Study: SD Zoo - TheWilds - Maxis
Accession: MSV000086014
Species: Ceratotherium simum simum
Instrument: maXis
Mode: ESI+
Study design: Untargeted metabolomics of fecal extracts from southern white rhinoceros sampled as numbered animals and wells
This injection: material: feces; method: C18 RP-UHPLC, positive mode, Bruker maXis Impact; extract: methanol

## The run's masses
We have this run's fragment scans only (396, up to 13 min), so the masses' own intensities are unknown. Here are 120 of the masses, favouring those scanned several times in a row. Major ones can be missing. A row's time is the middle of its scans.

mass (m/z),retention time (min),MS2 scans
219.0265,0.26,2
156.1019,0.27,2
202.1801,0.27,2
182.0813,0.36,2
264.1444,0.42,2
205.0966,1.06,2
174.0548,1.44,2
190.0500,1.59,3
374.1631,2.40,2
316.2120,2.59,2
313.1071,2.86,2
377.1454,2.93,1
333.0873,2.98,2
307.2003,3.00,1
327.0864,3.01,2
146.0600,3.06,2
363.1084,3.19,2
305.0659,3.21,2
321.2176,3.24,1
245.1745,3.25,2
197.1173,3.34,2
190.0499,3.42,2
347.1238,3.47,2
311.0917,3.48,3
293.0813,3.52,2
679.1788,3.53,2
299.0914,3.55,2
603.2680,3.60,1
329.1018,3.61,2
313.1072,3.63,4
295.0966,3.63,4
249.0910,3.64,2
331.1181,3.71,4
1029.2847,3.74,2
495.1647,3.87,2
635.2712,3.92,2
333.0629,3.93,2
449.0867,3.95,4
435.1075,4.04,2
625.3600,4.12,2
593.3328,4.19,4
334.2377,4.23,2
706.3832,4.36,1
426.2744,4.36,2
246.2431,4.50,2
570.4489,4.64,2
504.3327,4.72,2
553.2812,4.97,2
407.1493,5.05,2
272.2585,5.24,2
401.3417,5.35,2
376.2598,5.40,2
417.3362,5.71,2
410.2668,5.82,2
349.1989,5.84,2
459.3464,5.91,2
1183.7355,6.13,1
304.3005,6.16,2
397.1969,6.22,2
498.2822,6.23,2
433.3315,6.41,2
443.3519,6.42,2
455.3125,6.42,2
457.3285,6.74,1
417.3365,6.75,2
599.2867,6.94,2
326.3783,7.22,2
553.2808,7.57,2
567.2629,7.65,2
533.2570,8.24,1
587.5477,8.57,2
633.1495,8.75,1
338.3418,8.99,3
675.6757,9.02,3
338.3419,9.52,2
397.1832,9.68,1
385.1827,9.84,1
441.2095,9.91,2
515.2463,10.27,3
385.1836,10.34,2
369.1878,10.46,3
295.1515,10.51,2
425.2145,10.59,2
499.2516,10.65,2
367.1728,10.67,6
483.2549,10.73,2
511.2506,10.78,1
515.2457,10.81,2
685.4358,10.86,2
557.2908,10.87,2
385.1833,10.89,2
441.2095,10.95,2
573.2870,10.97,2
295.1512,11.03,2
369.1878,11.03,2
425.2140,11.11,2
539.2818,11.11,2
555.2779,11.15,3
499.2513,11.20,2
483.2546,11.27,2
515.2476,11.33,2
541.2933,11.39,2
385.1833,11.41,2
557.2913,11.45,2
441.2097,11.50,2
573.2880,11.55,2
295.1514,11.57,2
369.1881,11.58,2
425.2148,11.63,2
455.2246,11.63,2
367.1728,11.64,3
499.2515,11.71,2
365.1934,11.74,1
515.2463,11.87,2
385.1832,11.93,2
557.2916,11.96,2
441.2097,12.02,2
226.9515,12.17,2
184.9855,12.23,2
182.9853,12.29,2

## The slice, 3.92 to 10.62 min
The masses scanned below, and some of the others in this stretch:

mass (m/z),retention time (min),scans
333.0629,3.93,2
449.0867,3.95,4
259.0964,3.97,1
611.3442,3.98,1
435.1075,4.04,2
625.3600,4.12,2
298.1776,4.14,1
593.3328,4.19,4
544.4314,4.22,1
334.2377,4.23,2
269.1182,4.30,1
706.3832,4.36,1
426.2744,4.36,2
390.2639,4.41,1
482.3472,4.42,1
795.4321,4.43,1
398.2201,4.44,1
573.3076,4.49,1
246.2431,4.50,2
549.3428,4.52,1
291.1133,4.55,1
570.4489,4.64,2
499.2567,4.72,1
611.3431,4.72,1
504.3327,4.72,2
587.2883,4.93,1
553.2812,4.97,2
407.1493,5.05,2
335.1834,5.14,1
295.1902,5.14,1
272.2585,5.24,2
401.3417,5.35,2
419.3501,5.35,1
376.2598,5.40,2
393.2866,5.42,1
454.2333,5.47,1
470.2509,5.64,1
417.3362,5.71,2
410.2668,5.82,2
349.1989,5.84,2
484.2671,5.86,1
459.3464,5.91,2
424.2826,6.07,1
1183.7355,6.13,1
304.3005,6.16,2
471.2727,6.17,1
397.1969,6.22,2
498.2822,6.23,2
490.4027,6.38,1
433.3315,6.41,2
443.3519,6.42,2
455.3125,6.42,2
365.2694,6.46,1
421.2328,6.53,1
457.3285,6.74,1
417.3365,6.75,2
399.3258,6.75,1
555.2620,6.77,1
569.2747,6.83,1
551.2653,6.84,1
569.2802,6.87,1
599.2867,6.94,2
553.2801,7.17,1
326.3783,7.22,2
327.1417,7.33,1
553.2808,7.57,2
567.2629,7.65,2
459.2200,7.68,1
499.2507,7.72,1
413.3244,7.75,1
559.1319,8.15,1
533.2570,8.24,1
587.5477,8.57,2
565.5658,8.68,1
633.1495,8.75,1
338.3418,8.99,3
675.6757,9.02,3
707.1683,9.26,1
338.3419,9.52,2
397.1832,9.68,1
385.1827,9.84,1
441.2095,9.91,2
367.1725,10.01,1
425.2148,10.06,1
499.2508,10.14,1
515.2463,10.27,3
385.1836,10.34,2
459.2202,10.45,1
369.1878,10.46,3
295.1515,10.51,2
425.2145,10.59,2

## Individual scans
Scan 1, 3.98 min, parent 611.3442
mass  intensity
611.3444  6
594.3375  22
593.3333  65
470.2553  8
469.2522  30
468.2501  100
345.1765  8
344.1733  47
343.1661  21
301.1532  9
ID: Likely formula C33H46N4O7 ([M+H]+, ion C33H47N4O7+). Class: Tetrapyrroles and derivatives.
Possible structures for C33H46N4O7 [M+H]+ (probability): CCC1C(C=C2NC(Cc3[nH]c(CC4NC(=O)C(C(C)O)=C4C)c(C)c3CCC(=O)O)=C(CCC(=O)O)C2C)NC(=O)C1C, p=0.06; CC=C1C(O)NC(Cc2[nH]c(C=c3[nH]c(=C(O)C4NC(=O)C(C)C4CC)c(C)c3CCC(=O)O)c(CCC(=O)O)c2C)C1C, p=0.06; something else, p=0.88
Peaks: m/z 301.1532 C17H21N2O3+; m/z 343.1661 C19H23N2O4+; m/z 344.1733 C19H24N2O4+•; m/z 468.2501 C26H34N3O5+; m/z 593.3333 C33H45N4O6+ (H2O lost); m/z 611.3444 C33H47N4O7+ precursor

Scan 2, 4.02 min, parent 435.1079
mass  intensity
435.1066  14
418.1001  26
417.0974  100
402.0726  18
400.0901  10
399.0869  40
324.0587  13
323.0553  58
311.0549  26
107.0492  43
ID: Likely formula C24H18O8 ([M+H]+, ion C24H19O8+).
Peaks: m/z 107.0492 C7H7O+; m/z 311.0549 C17H11O6+; m/z 323.0553 C18H11O6+; m/z 399.0869 C24H15O6+ (2 H2O lost); m/z 402.0726 C23H14O7+•; m/z 417.0974 C24H17O7+ (H2O lost); m/z 435.1066 C24H19O8+ precursor

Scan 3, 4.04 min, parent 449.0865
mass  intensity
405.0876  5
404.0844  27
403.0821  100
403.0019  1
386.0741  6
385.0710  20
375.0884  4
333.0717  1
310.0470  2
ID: Likely formula C24H16O9 ([M+H]+, ion C24H17O9+).
Possible structures for C24H16O9 [M+H]+ (probability): CC(C(=O)O)c1c(O)cc2c(c1C(=O)O)C1(OC(=O)c3ccccc31)c1ccc(O)cc1O2, p=0.04; 11-O-Demethyl-6-deoxypradinone I, Cc1cc2c(c(O)c1C(=O)O)-c1c(cc3c(c1O)C(=O)c1cc(O)cc(O)c1C3=O)CC2O, p=0.04; CC(C(=O)O)c1ccc2c(c1C(=O)O)C(=O)OC21c2ccc(O)cc2Oc2cc(O)ccc21, p=0.04; something else, p=0.88
Peaks: m/z 385.0710 C23H13O6+ (CH2O2 + H2O lost); m/z 403.0821 C23H15O7+ (CH2O2 lost)

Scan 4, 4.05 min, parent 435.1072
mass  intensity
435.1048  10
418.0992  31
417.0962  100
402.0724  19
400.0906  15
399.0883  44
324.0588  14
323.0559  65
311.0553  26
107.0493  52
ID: Ion formula C24H19O8+; adduct and structure open.
Peaks: m/z 107.0493 C7H7O+; m/z 311.0553 C17H11O6+; m/z 323.0559 C18H11O6+; m/z 399.0883 C24H15O6+ (2 H2O lost); m/z 402.0724 C23H14O7+•; m/z 417.0962 C24H17O7+ (H2O lost); m/z 435.1048 C24H19O8+ precursor

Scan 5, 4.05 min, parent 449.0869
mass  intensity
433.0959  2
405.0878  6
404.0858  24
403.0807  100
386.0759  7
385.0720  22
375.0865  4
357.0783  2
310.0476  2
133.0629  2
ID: Likely formula C24H16O9 ([M+H]+, ion C24H17O9+).
Possible structures for C24H16O9 [M+H]+ (probability): CC(C(=O)O)c1c(O)cc2c(c1C(=O)O)C1(OC(=O)c3ccccc31)c1ccc(O)cc1O2, p=0.04; 11-O-Demethyl-6-deoxypradinone I, Cc1cc2c(c(O)c1C(=O)O)-c1c(cc3c(c1O)C(=O)c1cc(O)cc(O)c1C3=O)CC2O, p=0.04; CC(C(=O)O)c1ccc2c(c1C(=O)O)C(=O)OC21c2ccc(O)cc2Oc2cc(O)ccc21, p=0.04; something else, p=0.88
Peaks: m/z 385.0720 C23H13O6+ (CH2O2 + H2O lost); m/z 403.0807 C23H15O7+ (CH2O2 lost)

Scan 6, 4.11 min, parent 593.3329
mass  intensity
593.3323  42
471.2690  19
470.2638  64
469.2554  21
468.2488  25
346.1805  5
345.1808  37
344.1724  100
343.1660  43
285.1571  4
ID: Likely formula C33H44N4O6 ([M+H]+, ion C33H45N4O6+). Class: Tetrapyrroles and derivatives.
Possible structures for C33H44N4O6 [M+H]+ (probability): Urobilinogen, CCC1=C(C)C(Cc2[nH]c(Cc3[nH]c(CC4NC(=O)C(C)=C4CC)c(C)c3CCC(=O)O)c(CCC(=O)O)c2C)NC1=O, p=0.49; CCC1=C(C)C(Cc2[nH]c(Cc3[nH]c(CC4NC(=O)C(CC)=C4C)c(C)c3CCC(=O)O)c(CCC(=O)O)c2C)NC1=O, p=0.03; CCC=C(C)C(Cc1[nH]c(C=C2N=C(CC3NC(=O)C(C)=C3CC)C(C)=C2CCC(=O)O)c(CCC(=O)O)c1C)NC=O, p=0.03; something else, p=0.45
Peaks: m/z 343.1660 C19H23N2O4+; m/z 344.1724 C19H24N2O4+•; m/z 345.1808 C19H25N2O4+; m/z 346.1805 C23H24NO2+; m/z 468.2488 C26H34N3O5+; m/z 469.2554 C26H35N3O5+•; m/z 470.2638 C26H36N3O5+

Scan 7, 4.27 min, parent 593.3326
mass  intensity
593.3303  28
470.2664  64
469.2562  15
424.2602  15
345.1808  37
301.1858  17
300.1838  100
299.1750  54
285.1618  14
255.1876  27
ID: Likely formula C33H44N4O6 ([M+H]+, ion C33H45N4O6+). Class: Tetrapyrroles and derivatives.
Possible structures for C33H44N4O6 [M+H]+ (probability): Urobilinogen, CCC1=C(C)C(Cc2[nH]c(Cc3[nH]c(CC4NC(=O)C(C)=C4CC)c(C)c3CCC(=O)O)c(CCC(=O)O)c2C)NC1=O, p=0.49; CCC=C(C)C(Cc1[nH]c(C=C2N=C(CC3NC(=O)C(C)=C3CC)C(C)=C2CCC(=O)O)c(CCC(=O)O)c1C)NC=O, p=0.04; something else, p=0.47
Peaks: m/z 299.1750 C18H23N2O2+; m/z 300.1838 C18H24N2O2+•; m/z 345.1808 C19H25N2O4+; m/z 424.2602 C25H34N3O3+; m/z 469.2562 C28H37O6+; m/z 470.2664 C26H36N3O5+; m/z 593.3303 C33H45N4O6+ precursor

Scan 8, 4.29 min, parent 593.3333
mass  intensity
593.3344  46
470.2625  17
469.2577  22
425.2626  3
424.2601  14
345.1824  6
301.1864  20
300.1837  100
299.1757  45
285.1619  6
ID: Likely formula C33H44N4O6 ([M+H]+, ion C33H45N4O6+). Class: Tetrapyrroles and derivatives.
Possible structures for C33H44N4O6 [M+H]+ (probability): Urobilinogen, CCC1=C(C)C(Cc2[nH]c(Cc3[nH]c(CC4NC(=O)C(C)=C4CC)c(C)c3CCC(=O)O)c(CCC(=O)O)c2C)NC1=O, p=0.49; CCC=C(C)C(Cc1[nH]c(C=C2N=C(CC3NC(=O)C(C)=C3CC)C(C)=C2CCC(=O)O)c(CCC(=O)O)c1C)NC=O, p=0.04; something else, p=0.47
Peaks: m/z 299.1757 C18H23N2O2+; m/z 300.1837 C18H24N2O2+•; m/z 345.1824 C19H25N2O4+; m/z 424.2601 C25H34N3O3+; m/z 469.2577 C28H37O6+; m/z 470.2625 C26H36N3O5+; m/z 593.3344 C33H45N4O6+ precursor

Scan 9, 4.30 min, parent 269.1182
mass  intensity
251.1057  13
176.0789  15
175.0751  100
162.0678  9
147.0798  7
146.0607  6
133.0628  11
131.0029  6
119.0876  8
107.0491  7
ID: Ion formula C17H17O3+; adduct and structure open.
Peaks: m/z 107.0491 C7H7O+; m/z 147.0798 C10H11O+; m/z 175.0751 C11H11O2+ (C6H6O lost); m/z 251.1057 C17H15O2+ (H2O lost)

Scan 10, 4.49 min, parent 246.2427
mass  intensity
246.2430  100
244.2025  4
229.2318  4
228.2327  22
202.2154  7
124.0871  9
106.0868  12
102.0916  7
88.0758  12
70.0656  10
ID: Ion formula C14H32NO2+; adduct and structure open.
Peaks: m/z 228.2327 C14H30NO+ (H2O lost); m/z 246.2430 C14H32NO2+ precursor

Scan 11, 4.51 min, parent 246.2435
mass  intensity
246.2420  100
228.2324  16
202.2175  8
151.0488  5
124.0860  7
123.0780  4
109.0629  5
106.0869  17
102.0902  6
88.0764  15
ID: Ion formula C14H32NO2+; adduct and structure open. Class: Fatty Acyls.
Peaks: m/z 202.2175 C12H28NO+ (C2H4O lost); m/z 228.2324 C14H30NO+ (H2O lost); m/z 246.2420 C14H32NO2+ precursor

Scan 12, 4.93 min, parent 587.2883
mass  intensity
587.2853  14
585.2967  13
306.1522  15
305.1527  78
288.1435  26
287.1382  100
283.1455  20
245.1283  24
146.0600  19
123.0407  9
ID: Likely formula C33H38N4O6 ([M+H]+, ion C33H39N4O6+). Class: Tetrapyrroles and derivatives.
Possible structures for C33H38N4O6 [M+H]+ (probability): CC=C1C(=Cc2[nH]c(C=c3[nH]c(=CC4=NC(=O)C(CC)=C4C)c(C)c3CCC(=O)O)c(CCC(=O)O)c2C)N=C(O)C1C, p=0.11; something else, p=0.89
Peaks: m/z 146.0600 C9H8NO+; m/z 245.1283 C14H17N2O2+; m/z 283.1455 C17H19N2O2+; m/z 287.1382 C16H19N2O3+; m/z 587.2853 C33H39N4O6+ precursor

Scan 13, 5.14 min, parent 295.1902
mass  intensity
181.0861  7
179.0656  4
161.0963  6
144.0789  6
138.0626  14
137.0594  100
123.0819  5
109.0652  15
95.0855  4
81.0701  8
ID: Likely formula C17H26O4 ([M+H]+, ion C17H27O4+).
Peaks: m/z 81.0701 C6H9+; m/z 109.0652 C7H9O+; m/z 161.0963 C11H13O+; m/z 181.0861 C10H13O3+

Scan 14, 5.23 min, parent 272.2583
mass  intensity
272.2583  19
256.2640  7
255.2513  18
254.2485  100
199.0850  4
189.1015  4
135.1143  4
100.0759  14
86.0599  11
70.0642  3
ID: Likely formula C16H33NO2 ([M+H]+, ion C16H34NO2+).
Possible structures for C16H33NO2 [M+H]+ (probability): CCCCCCCCCCCCN1CCOC(O)C1 (in silico), p=0.11; something else, p=0.89
Peaks: m/z 86.0599 C4H8NO+; m/z 100.0759 C5H10NO+; m/z 254.2485 C16H32NO+ (H2O lost); m/z 272.2583 C16H34NO2+ precursor

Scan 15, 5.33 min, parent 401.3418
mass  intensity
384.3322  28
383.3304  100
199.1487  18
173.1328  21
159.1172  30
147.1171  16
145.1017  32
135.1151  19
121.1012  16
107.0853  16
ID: Ion formula C27H45O2+; adduct and structure open.
Peaks: m/z 107.0853 C8H11+; m/z 121.1012 C9H13+; m/z 145.1017 C11H13+; m/z 147.1171 C11H15+; m/z 159.1172 C12H15+; m/z 173.1328 C13H17+; m/z 199.1487 C15H19+; m/z 383.3304 C27H43O+ (H2O lost)

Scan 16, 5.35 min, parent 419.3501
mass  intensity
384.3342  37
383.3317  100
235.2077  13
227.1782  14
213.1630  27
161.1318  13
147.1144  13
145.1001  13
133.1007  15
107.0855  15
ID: Ion formula probably C27H47O3+. This ion alone may not settle the call.
Peaks: m/z 107.0855 C8H11+; m/z 133.1007 C10H13+; m/z 161.1318 C12H17+; m/z 213.1630 C16H21+; m/z 383.3317 C27H43O+ (2 H2O lost)

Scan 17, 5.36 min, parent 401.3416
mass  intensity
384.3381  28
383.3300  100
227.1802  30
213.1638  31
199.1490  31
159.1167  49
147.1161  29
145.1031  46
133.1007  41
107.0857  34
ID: Ion formula C27H45O2+; adduct and structure open. Class: Steroids and steroid derivatives.
Possible structures (probability): 5beta-cholestane-3alpha,7alpha,12alpha,26-tetrol, CC(CO)CCCC(C)C1CCC2C3C(O)CC4CC(O)CCC4(C)C3CC(O)C12C as [M+H-2H2O]+, p=0.10; cholest-5-ene-3beta,7alpha,26-triol, CC(CO)CCCC(C)C1CCC2C3C(O)C=C4CC(O)CCC4(C)C3CCC12C as [M+H-H2O]+, p=0.04; something else, p=0.86
Peaks: m/z 107.0857 C8H11+; m/z 133.1007 C10H13+; m/z 147.1161 C11H15+; m/z 159.1167 C12H15+; m/z 199.1490 C15H19+; m/z 213.1638 C16H21+; m/z 227.1802 C17H23+; m/z 383.3300 C27H43O+ (H2O lost); m/z 384.3381 C27H44O+•

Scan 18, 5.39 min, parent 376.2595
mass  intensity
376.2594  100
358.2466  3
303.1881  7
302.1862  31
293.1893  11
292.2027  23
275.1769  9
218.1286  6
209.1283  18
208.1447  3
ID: Ion formula C21H34N3O3+; adduct and structure open. Class: Benzene and substituted derivatives.
Peaks: m/z 208.1447 C11H18N3O+; m/z 209.1283 C11H17N2O2+; m/z 218.1286 C12H16N3O+; m/z 275.1769 C16H23N2O2+; m/z 292.2027 C16H26N3O2+ (C5H8O lost); m/z 302.1862 C17H24N3O2+ (C4H10O lost); m/z 376.2594 C21H34N3O3+ precursor

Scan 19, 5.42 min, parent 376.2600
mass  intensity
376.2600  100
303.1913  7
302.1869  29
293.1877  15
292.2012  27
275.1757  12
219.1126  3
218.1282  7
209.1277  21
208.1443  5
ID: Ion formula C21H34N3O3+; adduct and structure open. Class: Benzene and substituted derivatives.
Peaks: m/z 208.1443 C11H18N3O+; m/z 209.1277 C11H17N2O2+; m/z 218.1282 C12H16N3O+; m/z 219.1126 C12H15N2O2+; m/z 275.1757 C16H23N2O2+; m/z 292.2012 C16H26N3O2+ (C5H8O lost); m/z 293.1877 C16H25N2O3+ (C5H9N lost); m/z 302.1869 C17H24N3O2+ (C4H10O lost); m/z 376.2600 C21H34N3O3+ precursor

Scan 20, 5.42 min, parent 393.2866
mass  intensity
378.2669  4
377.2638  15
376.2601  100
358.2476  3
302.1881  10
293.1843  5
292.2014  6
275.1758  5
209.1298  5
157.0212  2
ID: Tentatively CC(C)(C)C(=O)Nc1cc(NC(=O)C(C)(C)C)cc(NC(=O)C(C)(C)C)c1 (C21H33N3O3, [M+NH4]+). Class: Benzene and substituted derivatives.
Possible structures for C21H33N3O3 [M+NH4]+ (probability): CC(C)(C)C(=O)Nc1cc(NC(=O)C(C)(C)C)cc(NC(=O)C(C)(C)C)c1, p=0.67; N-[3,5-bis(2-methylbutanoylamino)phenyl]-2-methylbutanamide, CCC(C)C(=O)Nc1cc(NC(=O)C(C)CC)cc(NC(=O)C(C)CC)c1, p=0.05; something else, p=0.28
Peaks: m/z 209.1298 C11H17N2O2+; m/z 275.1758 C16H23N2O2+; m/z 292.2014 C16H26N3O2+; m/z 302.1881 C19H26O3+•; m/z 376.2601 C21H34N3O3+ (NH3 lost)

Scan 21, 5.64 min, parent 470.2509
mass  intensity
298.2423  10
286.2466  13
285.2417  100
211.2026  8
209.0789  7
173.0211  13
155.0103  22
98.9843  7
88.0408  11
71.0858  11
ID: Ion formula C20H41NO9P+; adduct and structure open. Class: Glycerophospholipids.
Peaks: m/z 71.0858 C5H11+; m/z 98.9843 H4O4P+; m/z 155.0103 C3H8O5P+; m/z 173.0211 C3H10O6P+; m/z 285.2417 C17H33O3+

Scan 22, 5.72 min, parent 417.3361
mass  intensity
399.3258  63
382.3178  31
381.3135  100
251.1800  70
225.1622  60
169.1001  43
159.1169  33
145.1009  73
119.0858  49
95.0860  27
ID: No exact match. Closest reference: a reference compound, CC(CCCC(C)C1CCC2C3C(O)CC4CC(O)C(O)CC4(C)C3CC(O)C12C)C(=O)O ([M+H-2H2O]+ 431.3156), shifted by -13.9793 (+H2 -O). Ion formula C27H45O3+. The formula is firmer than the structure.
Peaks: m/z 95.0860 C7H11+; m/z 119.0858 C9H11+; m/z 145.1009 C11H13+; m/z 159.1169 C12H15+; m/z 381.3135 C27H41O+ (2 H2O lost); m/z 399.3258 C27H43O2+ (H2O lost)

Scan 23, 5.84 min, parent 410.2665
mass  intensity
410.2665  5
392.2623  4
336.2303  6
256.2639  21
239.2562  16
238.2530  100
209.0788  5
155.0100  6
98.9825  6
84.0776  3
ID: Lipid LPE O-14:1 (C19H40NO6P, [M+H]+); chains and positions are not fixed.
Peaks: m/z 155.0100 C3H8O5P+; m/z 238.2530 C16H32N+; m/z 256.2639 C16H34NO+; m/z 336.2303 C16H35NO4P+ (C3H6O2 lost); m/z 410.2665 C19H41NO6P+ precursor

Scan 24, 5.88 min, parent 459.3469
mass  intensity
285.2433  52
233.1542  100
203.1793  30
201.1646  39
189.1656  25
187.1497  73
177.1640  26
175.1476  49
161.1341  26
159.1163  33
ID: Likely formula C29H46O4 ([M+H]+, ion C29H47O4+).
Peaks: m/z 159.1163 C12H15+; m/z 175.1476 C13H19+; m/z 177.1640 C13H21+; m/z 201.1646 C15H21+; m/z 203.1793 C15H23+; m/z 233.1542 C15H21O2+; m/z 285.2433 C17H33O3+

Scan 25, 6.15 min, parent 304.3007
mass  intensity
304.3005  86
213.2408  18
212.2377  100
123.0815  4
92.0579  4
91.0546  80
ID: Benzododecinium, CCCCCCCCCCCC[N+](C)(C)Cc1ccccc1 or a close isomer (C21H38N, [M]+). Class: Benzene and substituted derivatives.
Peaks: m/z 91.0546 C7H7+; m/z 212.2377 C14H30N+ (C7H8 lost); m/z 304.3005 C21H38N+ precursor

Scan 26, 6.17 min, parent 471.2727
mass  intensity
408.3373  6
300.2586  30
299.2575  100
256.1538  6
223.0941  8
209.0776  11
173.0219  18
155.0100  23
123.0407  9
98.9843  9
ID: Lipid LPG 15:0 (C21H43O9P, [M+H]+); chains and positions are not fixed.
Peaks: m/z 98.9843 H4O4P+; m/z 155.0100 C3H8O5P+; m/z 173.0219 C3H10O6P+; m/z 299.2575 C18H35O3+

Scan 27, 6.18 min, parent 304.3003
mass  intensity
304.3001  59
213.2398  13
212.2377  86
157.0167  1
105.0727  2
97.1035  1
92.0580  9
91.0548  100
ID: Benzododecinium, CCCCCCCCCCCC[N+](C)(C)Cc1ccccc1 or a close isomer (C21H38N, [M]+). Class: Benzene and substituted derivatives.
Peaks: m/z 91.0548 C7H7+; m/z 212.2377 C14H30N+ (C7H8 lost); m/z 304.3001 C21H38N+ precursor

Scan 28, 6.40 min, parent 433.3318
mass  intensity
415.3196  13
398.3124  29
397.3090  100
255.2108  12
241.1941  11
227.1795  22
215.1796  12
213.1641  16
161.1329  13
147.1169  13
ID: C27H46O5, seen as [M+H-H2O]+. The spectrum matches trihydroxycholestanoic acid, CC(CCCC(C)C1CCC2C3C(O)CC4CC(O)CCC4(C)C3CC(O)C12C)C(=O)O (MSI level 2). Class: Lipids and lipid-like molecules / Steroids and steroid derivatives.
Peaks: m/z 147.1169 C11H15+; m/z 161.1329 C12H17+; m/z 213.1641 C16H21+; m/z 215.1796 C16H23+; m/z 227.1795 C17H23+; m/z 241.1941 C18H25+; m/z 255.2108 C19H27+; m/z 397.3090 C27H41O2+ (2 H2O lost); m/z 415.3196 C27H43O3+ (H2O lost)

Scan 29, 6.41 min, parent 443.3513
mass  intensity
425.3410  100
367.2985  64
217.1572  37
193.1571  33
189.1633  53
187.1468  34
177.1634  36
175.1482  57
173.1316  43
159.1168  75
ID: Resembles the [M+H]+ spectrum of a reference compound (C=C(C)C1CCC2(C(=O)O)CCC3(C)C(CCC4C5(C)CCC(=O)C(C)(C)C5C(O)CC43C)C12, m/z 471.3469); the precursor differs by -CO. So [M+H]+ of C29H46O3. Treat the relationship as a lead only.
Peaks: m/z 159.1168 C12H15+; m/z 173.1316 C13H17+; m/z 175.1482 C13H19+; m/z 177.1634 C13H21+; m/z 189.1633 C14H21+; m/z 425.3410 C29H45O2+ (H2O lost)

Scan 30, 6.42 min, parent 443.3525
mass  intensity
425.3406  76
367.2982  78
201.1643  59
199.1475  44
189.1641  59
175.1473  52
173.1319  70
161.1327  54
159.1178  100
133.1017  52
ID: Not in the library, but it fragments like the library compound (C=C(C)C1CCC2(C(=O)O)CCC3(C)C(CCC4C5(C)CCC(=O)C(C)(C)C5C(O)CC43C)C12) offset by -27.9949 = -CO. Likely C29H46O3, observed as [M+H]+. Treat the relationship as a lead only.
Peaks: m/z 133.1017 C10H13+; m/z 159.1178 C12H15+; m/z 161.1327 C12H17+; m/z 173.1319 C13H17+; m/z 175.1473 C13H19+; m/z 189.1641 C14H21+; m/z 199.1475 C15H19+; m/z 201.1643 C15H21+; m/z 425.3406 C29H45O2+ (H2O lost)

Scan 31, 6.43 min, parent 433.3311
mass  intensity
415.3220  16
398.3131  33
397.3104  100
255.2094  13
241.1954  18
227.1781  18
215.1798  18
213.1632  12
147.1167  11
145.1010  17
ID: Putatively trihydroxycholestanoic acid (C27H46O5, [M+H-H2O]+): CC(CCCC(C)C1CCC2C3C(O)CC4CC(O)CCC4(C)C3CC(O)C12C)C(=O)O.
Peaks: m/z 145.1010 C11H13+; m/z 147.1167 C11H15+; m/z 213.1632 C16H21+; m/z 215.1798 C16H23+; m/z 241.1954 C18H25+; m/z 255.2094 C19H27+; m/z 397.3104 C27H41O2+ (2 H2O lost); m/z 415.3220 C27H43O3+ (H2O lost)

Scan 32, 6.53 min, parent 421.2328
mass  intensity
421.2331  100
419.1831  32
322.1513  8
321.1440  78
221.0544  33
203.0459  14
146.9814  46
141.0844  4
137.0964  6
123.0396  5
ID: Likely formula C18H39O7P ([M+Na]+, ion C18H39NaO7P+).
Possible structures for C18H39O7P [M+Na]+ (probability): Tri(butoxyethyl)phosphate, CCCCOCCOP(=O)(OCCOCCCC)OCCOCCCC, p=0.17; something else, p=0.83
Peaks: m/z 137.0964 C9H13O+; m/z 146.9814 C2H5NaO4P+; m/z 221.0544 C6H15NaO5P+; m/z 321.1440 C12H27NaO6P+; m/z 421.2331 C18H39NaO7P+ precursor

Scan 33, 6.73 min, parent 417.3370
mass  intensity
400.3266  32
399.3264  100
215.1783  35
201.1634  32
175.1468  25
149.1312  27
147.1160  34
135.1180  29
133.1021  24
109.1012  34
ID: Ion formula C27H45O3+; adduct and structure open. Class: Steroids and steroid derivatives.
Peaks: m/z 109.1012 C8H13+; m/z 133.1021 C10H13+; m/z 147.1160 C11H15+; m/z 201.1634 C15H21+; m/z 399.3264 C27H43O2+ (H2O lost)

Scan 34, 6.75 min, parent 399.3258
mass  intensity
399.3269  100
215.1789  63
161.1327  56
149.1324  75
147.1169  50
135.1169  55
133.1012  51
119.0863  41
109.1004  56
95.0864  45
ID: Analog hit: 5beta-Cholestane-3alpha,7alpha,26-triol | CC(CO)CCCC(C)C1CCC2C3C(O)CC4CC(O)CCC4(C)C3CCC12C | [M+H-2H2O]+ | delta +13.9793 | +O -H2. That gives C27H43O2+. Likely change: CH2 oxidized to a carbonyl.
Peaks: m/z 95.0864 C7H11+; m/z 109.1004 C8H13+; m/z 119.0863 C9H11+; m/z 133.1012 C10H13+; m/z 135.1169 C10H15+; m/z 147.1169 C11H15+; m/z 149.1324 C11H17+; m/z 161.1327 C12H17+; m/z 215.1789 C16H23+; m/z 399.3269 C27H43O2+ precursor

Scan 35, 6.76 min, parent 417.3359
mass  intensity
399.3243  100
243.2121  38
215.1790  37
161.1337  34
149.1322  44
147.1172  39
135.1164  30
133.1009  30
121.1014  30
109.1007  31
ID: Ion formula C27H45O3+; adduct and structure open.
Peaks: m/z 109.1007 C8H13+; m/z 121.1014 C9H13+; m/z 133.1009 C10H13+; m/z 135.1164 C10H15+; m/z 147.1172 C11H15+; m/z 149.1322 C11H17+; m/z 215.1790 C16H23+; m/z 243.2121 C18H27+; m/z 399.3243 C27H43O2+ (H2O lost)

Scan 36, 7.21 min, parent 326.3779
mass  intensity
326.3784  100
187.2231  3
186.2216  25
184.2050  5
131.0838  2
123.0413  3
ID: Ion formula C22H48N+; adduct and structure open. Class: Organonitrogen compounds.
Peaks: m/z 186.2216 C12H28N+; m/z 326.3784 C22H48N+ precursor

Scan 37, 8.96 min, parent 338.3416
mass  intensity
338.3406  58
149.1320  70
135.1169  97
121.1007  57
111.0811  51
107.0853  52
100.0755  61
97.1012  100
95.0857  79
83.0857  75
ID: Ion formula C22H44NO+; adduct and structure open. Class: Fatty Acyls.
Peaks: m/z 83.0857 C6H11+; m/z 95.0857 C7H11+; m/z 97.1012 C7H13+; m/z 100.0755 C5H10NO+; m/z 107.0853 C8H11+; m/z 111.0811 C7H11O+; m/z 121.1007 C9H13+; m/z 135.1169 C10H15+; m/z 149.1320 C11H17+; m/z 338.3406 C22H44NO+ precursor

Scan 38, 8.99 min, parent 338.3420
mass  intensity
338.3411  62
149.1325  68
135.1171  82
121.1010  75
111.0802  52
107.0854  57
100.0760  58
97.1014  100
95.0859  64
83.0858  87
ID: Ion formula C22H44NO+; adduct and structure open. Class: Fatty Acyls.
Peaks: m/z 83.0858 C6H11+; m/z 95.0859 C7H11+; m/z 97.1014 C7H13+; m/z 100.0760 C5H10NO+; m/z 107.0854 C8H11+; m/z 111.0802 C7H11O+; m/z 121.1010 C9H13+; m/z 135.1171 C10H15+; m/z 149.1325 C11H17+; m/z 338.3411 C22H44NO+ precursor

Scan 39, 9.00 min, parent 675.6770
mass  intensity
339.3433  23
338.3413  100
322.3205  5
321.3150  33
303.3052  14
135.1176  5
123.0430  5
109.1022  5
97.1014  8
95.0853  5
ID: Ion formula C44H87N2O2+; adduct and structure open.
Peaks: m/z 95.0853 C7H11+; m/z 97.1014 C7H13+; m/z 109.1022 C8H13+; m/z 135.1176 C10H15+; m/z 303.3052 C22H39+; m/z 321.3150 C22H41O+; m/z 338.3413 C22H44NO+

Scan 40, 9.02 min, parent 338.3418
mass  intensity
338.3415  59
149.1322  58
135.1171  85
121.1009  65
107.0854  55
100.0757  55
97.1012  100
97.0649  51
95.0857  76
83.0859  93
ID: Ion formula C22H44NO+; adduct and structure open. Class: Fatty Acyls.
Peaks: m/z 83.0859 C6H11+; m/z 95.0857 C7H11+; m/z 97.0649 C6H9O+; m/z 97.1012 C7H13+; m/z 100.0757 C5H10NO+; m/z 107.0854 C8H11+; m/z 121.1009 C9H13+; m/z 135.1171 C10H15+; m/z 149.1322 C11H17+; m/z 338.3415 C22H44NO+ precursor

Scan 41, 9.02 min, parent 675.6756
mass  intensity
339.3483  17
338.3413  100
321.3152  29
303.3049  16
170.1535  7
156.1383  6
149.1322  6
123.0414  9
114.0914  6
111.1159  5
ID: Ion formula C44H87N2O2+; adduct and structure open. Class: Fatty Acyls.
Peaks: m/z 114.0914 C6H12NO+; m/z 149.1322 C11H17+; m/z 156.1383 C9H18NO+; m/z 170.1535 C10H20NO+; m/z 303.3049 C22H39+; m/z 321.3152 C22H41O+; m/z 338.3413 C22H44NO+

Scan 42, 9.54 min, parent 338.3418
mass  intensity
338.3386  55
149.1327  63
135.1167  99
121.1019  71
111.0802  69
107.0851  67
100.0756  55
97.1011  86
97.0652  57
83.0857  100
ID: Level 3: C22H43NO | [M+H]+ | FA 22:1 amide or isomer.
Peaks: m/z 83.0857 C6H11+; m/z 97.0652 C6H9O+; m/z 97.1011 C7H13+; m/z 100.0756 C5H10NO+; m/z 107.0851 C8H11+; m/z 111.0802 C7H11O+; m/z 121.1019 C9H13+; m/z 135.1167 C10H15+; m/z 149.1327 C11H17+; m/z 338.3386 C22H44NO+ precursor

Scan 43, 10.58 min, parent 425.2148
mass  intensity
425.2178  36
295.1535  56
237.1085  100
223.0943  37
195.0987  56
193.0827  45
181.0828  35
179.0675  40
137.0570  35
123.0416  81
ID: Likely formula C20H34O8 ([M+Na]+, ion C20H34NaO8+).
Peaks: m/z 179.0675 C8H12NaO3+; m/z 181.0828 C8H14NaO3+; m/z 193.0827 C9H14NaO3+; m/z 195.0987 C9H16NaO3+; m/z 223.0943 C10H16NaO4+; m/z 237.1085 C11H18NaO4+; m/z 295.1535 C16H23O5+; m/z 425.2178 C20H34NaO8+ precursor

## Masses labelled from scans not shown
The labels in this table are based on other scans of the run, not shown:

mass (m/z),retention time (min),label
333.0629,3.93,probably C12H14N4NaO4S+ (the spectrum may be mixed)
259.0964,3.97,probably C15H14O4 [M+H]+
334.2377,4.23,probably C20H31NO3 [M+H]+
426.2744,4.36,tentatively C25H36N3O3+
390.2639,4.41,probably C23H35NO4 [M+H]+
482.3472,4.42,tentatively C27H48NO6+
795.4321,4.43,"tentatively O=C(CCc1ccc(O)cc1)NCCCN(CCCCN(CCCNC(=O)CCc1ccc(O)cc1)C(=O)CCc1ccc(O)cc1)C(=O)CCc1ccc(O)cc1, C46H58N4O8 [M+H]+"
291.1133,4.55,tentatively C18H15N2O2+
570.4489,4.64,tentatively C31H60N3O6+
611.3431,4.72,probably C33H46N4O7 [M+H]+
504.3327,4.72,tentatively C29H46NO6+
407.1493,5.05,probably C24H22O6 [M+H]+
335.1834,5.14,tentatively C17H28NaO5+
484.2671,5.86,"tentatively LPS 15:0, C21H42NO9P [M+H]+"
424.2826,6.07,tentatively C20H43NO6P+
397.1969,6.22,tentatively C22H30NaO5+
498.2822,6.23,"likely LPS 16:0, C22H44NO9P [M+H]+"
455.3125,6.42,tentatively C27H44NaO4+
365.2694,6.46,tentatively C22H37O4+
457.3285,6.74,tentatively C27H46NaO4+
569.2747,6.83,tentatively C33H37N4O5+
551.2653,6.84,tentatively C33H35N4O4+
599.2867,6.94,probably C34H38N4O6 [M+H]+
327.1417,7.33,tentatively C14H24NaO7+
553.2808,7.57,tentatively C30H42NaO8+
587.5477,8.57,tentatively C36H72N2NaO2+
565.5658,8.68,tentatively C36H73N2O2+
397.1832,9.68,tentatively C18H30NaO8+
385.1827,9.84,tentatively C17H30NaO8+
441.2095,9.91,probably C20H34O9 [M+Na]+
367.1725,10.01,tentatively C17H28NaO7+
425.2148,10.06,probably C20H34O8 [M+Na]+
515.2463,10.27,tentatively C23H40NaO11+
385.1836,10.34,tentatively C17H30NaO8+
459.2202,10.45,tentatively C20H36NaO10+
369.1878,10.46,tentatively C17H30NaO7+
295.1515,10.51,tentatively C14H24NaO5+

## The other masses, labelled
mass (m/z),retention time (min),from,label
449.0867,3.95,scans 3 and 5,probably C24H16O9 [M+H]+
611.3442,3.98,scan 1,probably C33H46N4O7 [M+H]+
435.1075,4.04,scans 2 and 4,probably C24H18O8 [M+H]+
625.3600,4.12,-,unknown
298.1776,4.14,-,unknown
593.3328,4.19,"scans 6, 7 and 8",probably C33H44N4O6 [M+H]+
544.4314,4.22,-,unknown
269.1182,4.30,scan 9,C17H17O3+
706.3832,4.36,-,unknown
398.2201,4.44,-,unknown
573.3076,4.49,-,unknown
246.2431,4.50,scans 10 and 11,C14H32NO2+
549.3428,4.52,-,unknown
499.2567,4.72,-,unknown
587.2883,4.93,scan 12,probably C33H38N4O6 [M+H]+
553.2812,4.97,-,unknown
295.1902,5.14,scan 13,probably C17H26O4 [M+H]+
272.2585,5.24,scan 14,probably C16H33NO2 [M+H]+
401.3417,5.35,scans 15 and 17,C27H45O2+
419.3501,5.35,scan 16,tentatively C27H47O3+
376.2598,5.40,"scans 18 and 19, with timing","probably [M+H]+ of the molecule that gives 393.2866 (C21H33N3O3), usually a lab contaminant"
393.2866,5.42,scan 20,"tentatively CC(C)(C)C(=O)Nc1cc(NC(=O)C(C)(C)C)cc(NC(=O)C(C)(C)C)c1, C21H33N3O3 [M+NH4]+, usually a lab contaminant"
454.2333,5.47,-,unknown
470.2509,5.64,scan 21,C20H41NO9P+
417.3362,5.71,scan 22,C27H45O3+
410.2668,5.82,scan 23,"LPE O-14:1, C19H40NO6P [M+H]+"
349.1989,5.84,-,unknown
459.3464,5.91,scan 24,probably C29H46O4 [M+H]+
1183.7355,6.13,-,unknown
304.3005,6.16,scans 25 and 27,"Benzododecinium or an isomer, C21H38N [M]+, usually a lab contaminant"
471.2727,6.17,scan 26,"LPG 15:0, C21H43O9P [M+H]+"
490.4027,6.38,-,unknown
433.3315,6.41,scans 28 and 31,"putatively trihydroxycholestanoic acid, C27H46O5 [M+H-H2O]+"
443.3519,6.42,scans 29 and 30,probably C29H46O3 [M+H]+
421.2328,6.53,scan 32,probably C18H39O7P [M+Na]+
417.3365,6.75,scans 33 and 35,C27H45O3+
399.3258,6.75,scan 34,C27H43O2+
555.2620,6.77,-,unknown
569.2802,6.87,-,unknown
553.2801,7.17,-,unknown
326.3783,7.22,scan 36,C22H48N+
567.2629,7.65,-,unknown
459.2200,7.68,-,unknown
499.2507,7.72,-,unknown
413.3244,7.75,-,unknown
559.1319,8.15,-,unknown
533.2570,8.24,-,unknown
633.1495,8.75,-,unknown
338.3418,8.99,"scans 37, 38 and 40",C22H44NO+
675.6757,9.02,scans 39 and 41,C44H87N2O2+
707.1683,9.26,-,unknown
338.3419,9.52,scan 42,"tentatively FA 22:1 amide or an isomer, C22H43NO [M+H]+, usually a lab contaminant"
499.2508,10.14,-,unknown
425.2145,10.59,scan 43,probably C20H34O8 [M+Na]+

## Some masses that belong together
- At 5.42 min, 2 masses probably come from one molecule, tentatively CC(C)(C)C(=O)Nc1cc(NC(=O)C(C)(C)C)cc(NC(=O)C(C)(C)C)c1 (C21H33N3O3), usually a lab contaminant: 393.2866 [M+NH4]+ and 376.2598 [M+H]+.